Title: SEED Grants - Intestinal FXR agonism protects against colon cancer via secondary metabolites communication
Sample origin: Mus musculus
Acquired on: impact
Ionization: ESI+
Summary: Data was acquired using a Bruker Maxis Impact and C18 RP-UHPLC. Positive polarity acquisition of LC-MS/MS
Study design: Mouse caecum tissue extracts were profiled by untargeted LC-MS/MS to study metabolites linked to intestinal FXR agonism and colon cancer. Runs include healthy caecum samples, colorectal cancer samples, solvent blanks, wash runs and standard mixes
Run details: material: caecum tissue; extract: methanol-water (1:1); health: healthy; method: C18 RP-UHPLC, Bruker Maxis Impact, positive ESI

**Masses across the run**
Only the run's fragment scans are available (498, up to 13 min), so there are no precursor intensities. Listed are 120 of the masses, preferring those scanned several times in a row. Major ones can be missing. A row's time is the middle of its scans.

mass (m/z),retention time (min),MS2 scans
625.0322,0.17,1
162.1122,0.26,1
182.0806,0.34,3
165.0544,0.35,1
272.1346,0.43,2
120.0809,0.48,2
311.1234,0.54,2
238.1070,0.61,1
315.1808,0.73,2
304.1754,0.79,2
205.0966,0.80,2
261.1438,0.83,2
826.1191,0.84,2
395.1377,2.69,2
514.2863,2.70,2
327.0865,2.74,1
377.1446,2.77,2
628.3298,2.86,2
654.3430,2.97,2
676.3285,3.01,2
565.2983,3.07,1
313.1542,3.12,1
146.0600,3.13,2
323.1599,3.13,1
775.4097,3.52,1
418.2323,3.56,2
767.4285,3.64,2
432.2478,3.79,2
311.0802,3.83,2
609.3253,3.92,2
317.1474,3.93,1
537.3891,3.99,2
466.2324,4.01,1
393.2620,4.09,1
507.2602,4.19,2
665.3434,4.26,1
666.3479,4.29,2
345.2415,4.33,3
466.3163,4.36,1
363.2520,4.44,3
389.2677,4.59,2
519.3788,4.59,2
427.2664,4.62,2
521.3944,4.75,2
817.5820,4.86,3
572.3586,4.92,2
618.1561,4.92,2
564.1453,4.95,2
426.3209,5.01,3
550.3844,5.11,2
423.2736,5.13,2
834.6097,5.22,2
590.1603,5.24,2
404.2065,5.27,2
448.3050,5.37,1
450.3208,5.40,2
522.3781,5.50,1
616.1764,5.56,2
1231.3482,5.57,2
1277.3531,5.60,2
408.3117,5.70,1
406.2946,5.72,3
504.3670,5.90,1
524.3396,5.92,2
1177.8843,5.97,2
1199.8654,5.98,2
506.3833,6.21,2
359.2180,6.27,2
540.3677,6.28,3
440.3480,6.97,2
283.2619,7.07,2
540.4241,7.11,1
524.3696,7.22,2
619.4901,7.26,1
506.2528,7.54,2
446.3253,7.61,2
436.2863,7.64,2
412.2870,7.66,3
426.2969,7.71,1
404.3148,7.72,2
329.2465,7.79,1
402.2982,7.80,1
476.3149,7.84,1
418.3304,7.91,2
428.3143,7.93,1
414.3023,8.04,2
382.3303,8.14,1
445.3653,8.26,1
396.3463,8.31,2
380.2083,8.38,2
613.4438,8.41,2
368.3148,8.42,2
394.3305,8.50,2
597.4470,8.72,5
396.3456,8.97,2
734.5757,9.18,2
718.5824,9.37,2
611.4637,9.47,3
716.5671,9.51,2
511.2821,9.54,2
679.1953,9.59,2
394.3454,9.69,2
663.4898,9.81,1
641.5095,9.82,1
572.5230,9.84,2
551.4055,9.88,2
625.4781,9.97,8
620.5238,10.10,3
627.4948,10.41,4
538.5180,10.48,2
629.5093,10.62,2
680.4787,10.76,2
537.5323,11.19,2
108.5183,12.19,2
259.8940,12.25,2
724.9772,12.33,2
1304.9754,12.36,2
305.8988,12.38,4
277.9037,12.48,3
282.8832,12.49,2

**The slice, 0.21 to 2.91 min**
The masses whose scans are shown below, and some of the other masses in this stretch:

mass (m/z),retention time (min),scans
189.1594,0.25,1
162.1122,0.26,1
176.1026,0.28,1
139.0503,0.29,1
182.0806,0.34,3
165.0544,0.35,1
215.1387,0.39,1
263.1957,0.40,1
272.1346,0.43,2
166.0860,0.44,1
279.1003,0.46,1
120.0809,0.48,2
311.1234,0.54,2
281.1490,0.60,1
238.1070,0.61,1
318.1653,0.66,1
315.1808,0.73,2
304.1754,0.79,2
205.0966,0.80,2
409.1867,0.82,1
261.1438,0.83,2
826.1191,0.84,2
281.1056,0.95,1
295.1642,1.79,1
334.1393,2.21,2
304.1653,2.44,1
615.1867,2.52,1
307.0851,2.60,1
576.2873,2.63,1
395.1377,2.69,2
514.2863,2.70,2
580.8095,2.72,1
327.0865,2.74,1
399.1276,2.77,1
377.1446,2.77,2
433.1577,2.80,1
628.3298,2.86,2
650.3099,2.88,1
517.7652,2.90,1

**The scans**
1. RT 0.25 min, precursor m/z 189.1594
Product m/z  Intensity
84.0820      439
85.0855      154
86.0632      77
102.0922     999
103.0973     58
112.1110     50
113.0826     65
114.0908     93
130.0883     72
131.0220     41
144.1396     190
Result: The ion is C9H21N2O2+.

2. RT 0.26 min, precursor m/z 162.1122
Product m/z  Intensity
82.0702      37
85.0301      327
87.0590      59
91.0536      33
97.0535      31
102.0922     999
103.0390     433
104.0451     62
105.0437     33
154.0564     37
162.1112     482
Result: The ion is C7H16NO3+. A better scan would help confirm this.

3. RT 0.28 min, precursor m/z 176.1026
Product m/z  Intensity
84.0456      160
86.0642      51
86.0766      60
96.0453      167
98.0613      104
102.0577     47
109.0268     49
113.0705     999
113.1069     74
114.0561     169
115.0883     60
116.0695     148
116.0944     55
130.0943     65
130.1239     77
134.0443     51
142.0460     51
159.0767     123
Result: Ion C6H14N3O3+, likely [M+H]+ of C6H13N3O3; structure open.
Ranked candidates for C6H13N3O3 [M+H]+: Citrulline, NC(=O)NCCCC(N)C(=O)O: 44% | not listed: 56%
Assigned peaks: m/z 159.0767 C6H11N2O3+ | m/z 116.0695 C5H10NO2+ | m/z 113.0705 C5H9N2O+

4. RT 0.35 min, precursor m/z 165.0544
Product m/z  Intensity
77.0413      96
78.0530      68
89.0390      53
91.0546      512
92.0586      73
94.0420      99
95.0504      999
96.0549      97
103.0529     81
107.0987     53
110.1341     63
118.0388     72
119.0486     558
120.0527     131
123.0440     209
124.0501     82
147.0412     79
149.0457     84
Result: The ion is C9H9O3+. A better scan would help confirm this.
Assigned peaks: m/z 123.0440 C7H7O2+ | m/z 119.0486 C8H7O+ | m/z 91.0546 C7H7+ | m/z 89.0390 C7H5+

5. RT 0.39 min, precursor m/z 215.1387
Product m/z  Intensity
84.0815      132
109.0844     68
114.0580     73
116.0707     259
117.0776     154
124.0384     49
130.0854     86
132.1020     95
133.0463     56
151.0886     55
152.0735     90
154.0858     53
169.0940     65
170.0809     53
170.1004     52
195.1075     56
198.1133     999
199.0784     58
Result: Ion C10H19N2O3+, likely [M+H]+ of C10H18N2O3; structure open.

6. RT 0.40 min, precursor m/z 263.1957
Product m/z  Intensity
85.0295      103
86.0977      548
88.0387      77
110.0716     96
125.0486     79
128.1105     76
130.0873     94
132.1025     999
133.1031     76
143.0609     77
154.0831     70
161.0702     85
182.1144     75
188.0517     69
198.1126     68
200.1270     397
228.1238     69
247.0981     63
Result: Best ion formula, uncertain: C12H27N2O4+.
Assigned peaks: m/z 200.1270 C10H18NO3+ | m/z 132.1025 C6H14NO2+ | m/z 88.0387 C3H6NO2+

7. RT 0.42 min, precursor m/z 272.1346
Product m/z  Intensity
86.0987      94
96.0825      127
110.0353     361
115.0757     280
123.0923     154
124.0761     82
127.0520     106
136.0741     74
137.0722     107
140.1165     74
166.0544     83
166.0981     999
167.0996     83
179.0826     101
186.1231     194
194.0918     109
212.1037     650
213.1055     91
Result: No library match. Formula: undetermined.

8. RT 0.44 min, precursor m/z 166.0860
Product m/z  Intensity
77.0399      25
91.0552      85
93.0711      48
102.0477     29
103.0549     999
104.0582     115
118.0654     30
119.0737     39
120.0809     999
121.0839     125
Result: [M+H]+ of C9H11NO2, probably Phenylalanine, NC(Cc1ccccc1)C(=O)O. A better scan would help confirm this.
Ranked candidates for C9H11NO2 [M+H]+: Phenylalanine, NC(Cc1ccccc1)C(=O)O: 89% | not listed: 11%
Assigned peaks: m/z 120.0809 C8H10N+ phenylalanine immonium | m/z 103.0549 C8H7+

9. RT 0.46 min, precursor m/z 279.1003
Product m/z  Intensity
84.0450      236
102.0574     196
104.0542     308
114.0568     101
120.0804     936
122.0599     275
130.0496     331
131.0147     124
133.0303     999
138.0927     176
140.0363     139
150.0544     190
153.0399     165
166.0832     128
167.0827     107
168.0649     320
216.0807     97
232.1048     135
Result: Best ion formula, uncertain: C10H19N2O5S+.
Assigned peaks: m/z 168.0649 C8H10NO3+ | m/z 150.0544 C8H8NO2+ | m/z 130.0496 C5H8NO3+ | m/z 122.0599 C7H8NO+ | m/z 120.0804 C8H10N+ | m/z 84.0450 C4H6NO+

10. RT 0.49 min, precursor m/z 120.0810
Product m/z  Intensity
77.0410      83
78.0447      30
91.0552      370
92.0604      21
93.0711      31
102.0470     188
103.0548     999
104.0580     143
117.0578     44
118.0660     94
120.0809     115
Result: The ion is C8H10N+. A better scan would help confirm this.
Assigned peaks: m/z 120.0809 precursor | m/z 103.0548 C8H7+ | m/z 102.0470 C8H6+•

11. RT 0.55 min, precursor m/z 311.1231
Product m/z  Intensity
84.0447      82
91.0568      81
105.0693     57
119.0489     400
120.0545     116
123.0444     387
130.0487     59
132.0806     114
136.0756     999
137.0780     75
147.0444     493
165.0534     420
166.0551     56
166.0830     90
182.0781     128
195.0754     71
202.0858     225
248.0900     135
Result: [M+H]+ of C14H18N2O6, probably Glutamyltyrosine, NC(CCC(=O)NC(Cc1ccc(O)cc1)C(=O)O)C(=O)O.
Ranked candidates for C14H18N2O6 [M+H]+: Glutamyltyrosine, NC(CCC(=O)NC(Cc1ccc(O)cc1)C(=O)O)C(=O)O: 90% | not listed: 10%
Assigned peaks: m/z 248.0900 C13H14NO4+ | m/z 202.0858 C12H12NO2+ | m/z 195.0754 C9H11N2O3+ | m/z 165.0534 C9H9O3+ from *C(Cc1ccc(O)cc1)C(=O)O | m/z 147.0444 C9H7O2+ | m/z 136.0756 C8H10NO+ tyrosine immonium | m/z 132.0806 C9H10N+ | m/z 130.0487 C5H8NO3+ from *C(=O)CCC(N)C(=O)O | m/z 123.0444 C7H7O2+ | m/z 119.0489 C8H7O+ | m/z 105.0693 C8H9+ | m/z 84.0447 C4H6NO+

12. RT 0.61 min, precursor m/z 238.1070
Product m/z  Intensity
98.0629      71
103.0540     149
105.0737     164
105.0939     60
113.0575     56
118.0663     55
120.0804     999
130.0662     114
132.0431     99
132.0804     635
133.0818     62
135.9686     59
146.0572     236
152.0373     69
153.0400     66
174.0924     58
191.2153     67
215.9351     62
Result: Ion C12H16NO4+, likely [M+H]+ of C12H15NO4; structure open.
Ranked candidates for C12H15NO4 [M+H]+: 2-[(2-methoxyacetyl)amino]-3-phenylpropanoic acid, COCC(=O)NC(Cc1ccccc1)C(=O)O: 15% | not listed: 85%
Assigned peaks: m/z 132.0804 C9H10N+ | m/z 120.0804 C8H10N+ | m/z 103.0540 C8H7+

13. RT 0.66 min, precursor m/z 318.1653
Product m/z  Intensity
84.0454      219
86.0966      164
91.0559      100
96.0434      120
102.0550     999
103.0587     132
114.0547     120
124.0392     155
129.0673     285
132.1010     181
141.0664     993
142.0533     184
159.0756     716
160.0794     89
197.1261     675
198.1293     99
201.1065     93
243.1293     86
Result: Ion C13H24N3O6+, likely [M+H]+ of C13H23N3O6; structure open. A better scan would help confirm this.
Ranked candidates for C13H23N3O6 [M+H]+: CC(C)CC(NC(=O)CNC(=O)CCC(N)C(=O)O)C(=O)O (in silico): 10% | Glu-Gly-Leu, CC(C)CC(NC(=O)CNC(=O)C(N)CCC(=O)O)C(=O)O: 9% | Glu-Gly-Ile, CCC(C)C(NC(=O)CNC(=O)C(N)CCC(=O)O)C(=O)O: 4% | not listed: 77%
Assigned peaks: m/z 159.0756 C6H11N2O3+ | m/z 141.0664 C6H9N2O2+ | m/z 132.1010 C6H14NO2+ | m/z 124.0392 C6H6NO2+ | m/z 114.0547 C5H8NO2+ | m/z 102.0550 C4H8NO2+ | m/z 96.0434 C5H6NO+ | m/z 86.0966 C5H12N+

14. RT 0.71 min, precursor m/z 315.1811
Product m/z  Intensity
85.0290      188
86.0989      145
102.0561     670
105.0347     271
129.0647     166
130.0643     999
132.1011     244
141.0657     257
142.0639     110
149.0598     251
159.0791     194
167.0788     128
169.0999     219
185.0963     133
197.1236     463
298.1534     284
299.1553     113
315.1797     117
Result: Best ion formula, uncertain: C17H23N4O2+.
Assigned peaks: m/z 315.1797 precursor | m/z 298.1534 C17H20N3O2+ | m/z 185.0963 C13H13O+ | m/z 169.0999 C13H13+ | m/z 159.0791 C9H9N3+• | m/z 149.0598 C9H9O2+ | m/z 142.0639 C10H8N+ | m/z 141.0657 C6H9N2O2+ | m/z 132.1011 C6H14NO2+ | m/z 130.0643 C9H8N+ | m/z 129.0647 C5H9N2O2+ | m/z 85.0290 C4H5O2+

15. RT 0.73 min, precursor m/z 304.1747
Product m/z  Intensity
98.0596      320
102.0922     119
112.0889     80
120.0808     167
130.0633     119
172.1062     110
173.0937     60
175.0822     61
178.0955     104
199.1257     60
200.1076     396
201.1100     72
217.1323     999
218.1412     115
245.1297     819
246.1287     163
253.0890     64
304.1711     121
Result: Best ion formula, uncertain: C15H22N5O2+. A better scan would help confirm this.

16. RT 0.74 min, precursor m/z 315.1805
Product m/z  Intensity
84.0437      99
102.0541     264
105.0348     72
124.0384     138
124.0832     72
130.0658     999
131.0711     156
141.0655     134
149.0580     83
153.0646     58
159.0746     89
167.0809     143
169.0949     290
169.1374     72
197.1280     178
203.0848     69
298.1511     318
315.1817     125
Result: Ion C17H23N4O2+, likely [M+H]+ of C17H22N4O2; structure open. A better scan would help confirm this.
Assigned peaks: m/z 315.1817 precursor | m/z 197.1280 C10H17N2O2+ | m/z 167.0809 C8H11N2O2+ | m/z 153.0646 C7H9N2O2+ | m/z 141.0655 C6H9N2O2+ | m/z 130.0658 C9H8N+ | m/z 124.0384 C6H6NO2+ | m/z 102.0541 C4H8NO2+ | m/z 84.0437 C4H6NO+

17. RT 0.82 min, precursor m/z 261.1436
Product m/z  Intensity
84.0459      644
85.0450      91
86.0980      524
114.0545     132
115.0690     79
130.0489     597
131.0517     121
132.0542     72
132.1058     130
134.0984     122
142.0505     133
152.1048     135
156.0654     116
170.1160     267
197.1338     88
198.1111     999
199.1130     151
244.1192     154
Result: The ion is C11H21N2O5+. A better scan would help confirm this.

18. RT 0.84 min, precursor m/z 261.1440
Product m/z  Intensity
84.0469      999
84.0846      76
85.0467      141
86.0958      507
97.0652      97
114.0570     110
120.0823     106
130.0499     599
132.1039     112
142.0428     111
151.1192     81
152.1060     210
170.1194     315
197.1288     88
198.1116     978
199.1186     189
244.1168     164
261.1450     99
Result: Ion C11H21N2O5+, likely [M+H]+ of C11H20N2O5; structure open. Class: Carboxylic acids and derivatives. A better scan would help confirm this.
Ranked candidates for C11H20N2O5 [M+H]+: gamma-Glutamylleucine, CC(C)CC(NC(=O)CCC(N)C(=O)O)C(=O)O: 16% | gamma-Glu-Ile, CCC(C)C(NC(=O)CCC(N)C(=O)O)C(=O)O: 16% | CC(C)CC(NC(CCC(N)=O)C(=O)O)C(=O)O: 4% | not listed: 64%
Assigned peaks: m/z 261.1450 precursor | m/z 244.1168 C11H18NO5+ | m/z 198.1116 C10H16NO3+ | m/z 197.1288 C10H17N2O2+ | m/z 152.1060 C9H14NO+ | m/z 130.0499 C5H8NO3+ | m/z 97.0652 C6H9O+ | m/z 86.0958 C5H12N+

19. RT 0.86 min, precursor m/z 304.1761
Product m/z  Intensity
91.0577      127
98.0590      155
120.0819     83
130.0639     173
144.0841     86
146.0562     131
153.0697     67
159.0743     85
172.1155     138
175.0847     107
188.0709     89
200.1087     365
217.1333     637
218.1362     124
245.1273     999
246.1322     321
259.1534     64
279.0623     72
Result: [M+H]+ of C15H21N5O2; probably N=C(N)NCCCC1NC(=O)C(Cc2ccccc2)NC1=O or a near isomer. A better scan would help confirm this.
Assigned peaks: m/z 245.1273 C14H17N2O2+ | m/z 217.1333 C13H17N2O+ | m/z 188.0709 C11H10NO2+ | m/z 175.0847 C8H9N5+• | m/z 153.0697 C12H9+ | m/z 130.0639 C9H8N+ | m/z 98.0590 C5H8NO+

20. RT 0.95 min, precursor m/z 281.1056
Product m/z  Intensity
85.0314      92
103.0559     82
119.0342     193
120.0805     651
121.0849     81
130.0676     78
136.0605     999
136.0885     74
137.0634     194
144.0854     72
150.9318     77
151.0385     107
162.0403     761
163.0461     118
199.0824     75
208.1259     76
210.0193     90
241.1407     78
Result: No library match. Formula: undetermined. By mass alone: 120.0805 C8H10N+.

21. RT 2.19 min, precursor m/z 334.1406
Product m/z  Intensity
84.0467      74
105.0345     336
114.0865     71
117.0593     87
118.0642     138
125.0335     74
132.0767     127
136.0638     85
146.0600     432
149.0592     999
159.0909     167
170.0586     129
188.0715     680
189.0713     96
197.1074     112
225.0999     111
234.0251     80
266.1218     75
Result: Tentatively Golotimod, NC(CCC(=O)NC(Cc1c[nH]c2ccccc12)C(=O)O)C(=O)O or a related isomer (C16H19N3O5, [M+H]+). A better scan would help confirm this.
Ranked candidates for C16H19N3O5 [M+H]+: Golotimod, NC(CCC(=O)NC(Cc1c[nH]c2ccccc12)C(=O)O)C(=O)O: 25% | O=C(CCCC(=O)NC(Cc1c[nH]c2ccccc12)C(=O)O)NO: 5% | not listed: 70%
Assigned peaks: m/z 225.0999 C11H15NO4+• | m/z 197.1074 C13H13N2+ | m/z 159.0909 C10H11N2+ | m/z 149.0592 C9H9O2+ | m/z 146.0600 C9H8NO+ | m/z 132.0767 C4H10N3O2+ | m/z 125.0335 C5H5N2O2+ | m/z 118.0642 C8H8N+

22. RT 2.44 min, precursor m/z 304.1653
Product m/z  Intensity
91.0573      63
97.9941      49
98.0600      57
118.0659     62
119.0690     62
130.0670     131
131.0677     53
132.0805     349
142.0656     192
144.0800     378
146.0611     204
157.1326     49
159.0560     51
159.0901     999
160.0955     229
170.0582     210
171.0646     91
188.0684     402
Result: Best ion formula, uncertain: C16H22N3O3+. A better scan would help confirm this.

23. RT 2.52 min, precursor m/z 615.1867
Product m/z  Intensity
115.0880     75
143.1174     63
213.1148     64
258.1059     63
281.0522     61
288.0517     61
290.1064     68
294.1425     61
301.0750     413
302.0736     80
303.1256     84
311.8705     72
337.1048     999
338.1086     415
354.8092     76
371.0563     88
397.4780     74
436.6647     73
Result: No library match. Tentative formulas, best first: C22H35N2O18+ 0.08. By mass alone: 143.1174 C7H15N2O+.

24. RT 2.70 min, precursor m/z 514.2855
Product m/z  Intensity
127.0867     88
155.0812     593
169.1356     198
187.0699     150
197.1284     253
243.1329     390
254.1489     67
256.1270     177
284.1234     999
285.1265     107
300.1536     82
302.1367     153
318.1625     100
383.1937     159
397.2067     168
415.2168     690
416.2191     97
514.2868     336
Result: Ion C23H40N5O8+, likely [M+H]+ of C23H39N5O8; structure open.
Assigned peaks: m/z 514.2868 precursor | m/z 415.2168 C18H31N4O7+ | m/z 397.2067 C18H29N4O6+ | m/z 318.1625 C8H24N5O8+ | m/z 302.1367 C14H22O7+• | m/z 300.1536 C13H22N3O5+ | m/z 284.1234 C12H18N3O5+ | m/z 254.1489 C12H20N3O3+ | m/z 243.1329 C11H19N2O4+ | m/z 197.1284 C10H17N2O2+ | m/z 187.0699 C5H9N5O3+• | m/z 155.0812 C7H11N2O2+ | m/z 127.0867 C6H11N2O+

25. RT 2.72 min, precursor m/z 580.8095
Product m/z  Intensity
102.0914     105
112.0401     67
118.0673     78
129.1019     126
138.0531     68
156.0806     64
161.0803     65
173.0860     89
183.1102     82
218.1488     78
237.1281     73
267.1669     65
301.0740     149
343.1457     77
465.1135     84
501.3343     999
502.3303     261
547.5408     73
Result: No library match. Formula: undetermined. By mass alone: 156.0806 C11H10N+, 129.1019 C6H13N2O+, 102.0914 C5H12NO+.

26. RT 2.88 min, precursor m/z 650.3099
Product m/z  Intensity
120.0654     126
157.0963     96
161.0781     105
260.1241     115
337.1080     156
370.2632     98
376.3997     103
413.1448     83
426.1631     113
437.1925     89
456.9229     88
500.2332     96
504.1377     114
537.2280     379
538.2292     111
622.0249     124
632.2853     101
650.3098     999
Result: Ion C27H45N7NaO10+, likely [M+Na]+ of C27H45N7O10; structure open. Another ion of the same compound would help confirm this.
Assigned peaks: m/z 650.3098 precursor | m/z 413.1448 C19H25O10+ | m/z 157.0963 C7H13N2O2+ | m/z 120.0654 C4H10NO3+

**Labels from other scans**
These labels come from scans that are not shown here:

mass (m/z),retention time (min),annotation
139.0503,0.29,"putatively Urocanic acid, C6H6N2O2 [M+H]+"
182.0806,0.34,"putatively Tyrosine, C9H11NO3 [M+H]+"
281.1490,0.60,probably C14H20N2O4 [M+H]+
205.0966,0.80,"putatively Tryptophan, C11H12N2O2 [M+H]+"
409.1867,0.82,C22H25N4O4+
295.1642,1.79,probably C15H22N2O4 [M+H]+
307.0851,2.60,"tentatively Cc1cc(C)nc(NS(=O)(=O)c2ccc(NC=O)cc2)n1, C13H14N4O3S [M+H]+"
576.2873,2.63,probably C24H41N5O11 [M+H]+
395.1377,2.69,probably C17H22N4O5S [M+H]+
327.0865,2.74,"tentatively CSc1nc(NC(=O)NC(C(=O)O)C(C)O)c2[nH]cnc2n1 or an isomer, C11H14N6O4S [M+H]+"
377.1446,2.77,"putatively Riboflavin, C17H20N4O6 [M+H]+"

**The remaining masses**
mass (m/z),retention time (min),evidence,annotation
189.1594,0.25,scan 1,probably C9H21N2O2+
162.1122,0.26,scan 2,probably C7H16NO3+
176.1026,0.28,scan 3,probably C6H13N3O3 [M+H]+
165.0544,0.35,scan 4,probably C9H9O3+
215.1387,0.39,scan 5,probably C10H18N2O3 [M+H]+
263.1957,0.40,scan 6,tentatively C12H27N2O4+
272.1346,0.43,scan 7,not assigned
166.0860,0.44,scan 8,"likely Phenylalanine, C9H11NO2 [M+H]+"
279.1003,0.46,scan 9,tentatively C10H19N2O5S+
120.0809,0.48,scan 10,probably C8H10N+
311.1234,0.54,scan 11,"likely Glutamyltyrosine, C14H18N2O6 [M+H]+"
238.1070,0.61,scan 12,probably C12H15NO4 [M+H]+
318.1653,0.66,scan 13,probably C13H23N3O6 [M+H]+
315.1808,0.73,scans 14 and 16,probably C17H22N4O2 [M+H]+
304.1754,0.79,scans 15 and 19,"likely N=C(N)NCCCC1NC(=O)C(Cc2ccccc2)NC1=O or an isomer, C15H21N5O2 [M+H]+"
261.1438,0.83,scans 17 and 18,probably C11H20N2O5 [M+H]+
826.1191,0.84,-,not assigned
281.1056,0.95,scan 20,not assigned
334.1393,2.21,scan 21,"tentatively Golotimod or an isomer, C16H19N3O5 [M+H]+"
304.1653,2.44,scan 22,tentatively C16H22N3O3+
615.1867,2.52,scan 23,not assigned
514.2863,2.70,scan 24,probably C23H39N5O8 [M+H]+
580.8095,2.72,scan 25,not assigned
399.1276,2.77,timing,probably [M+Na]+ of the molecule that gives 377.1446 (putatively Riboflavin)
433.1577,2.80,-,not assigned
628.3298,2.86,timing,probably [M+H]+ of the molecule that gives 650.3099 (C27H45N7O10)
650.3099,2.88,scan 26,probably C27H45N7O10 [M+Na]+
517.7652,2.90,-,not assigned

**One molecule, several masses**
- At 2.77 min, 2 masses probably come from one molecule, putatively Riboflavin (C17H20N4O6): 377.1446 [M+H]+ and 399.1276 [M+Na]+.
- At 2.88 min, 2 masses probably come from one molecule, C27H45N7O10: 650.3099 [M+Na]+ and 628.3298 [M+H]+.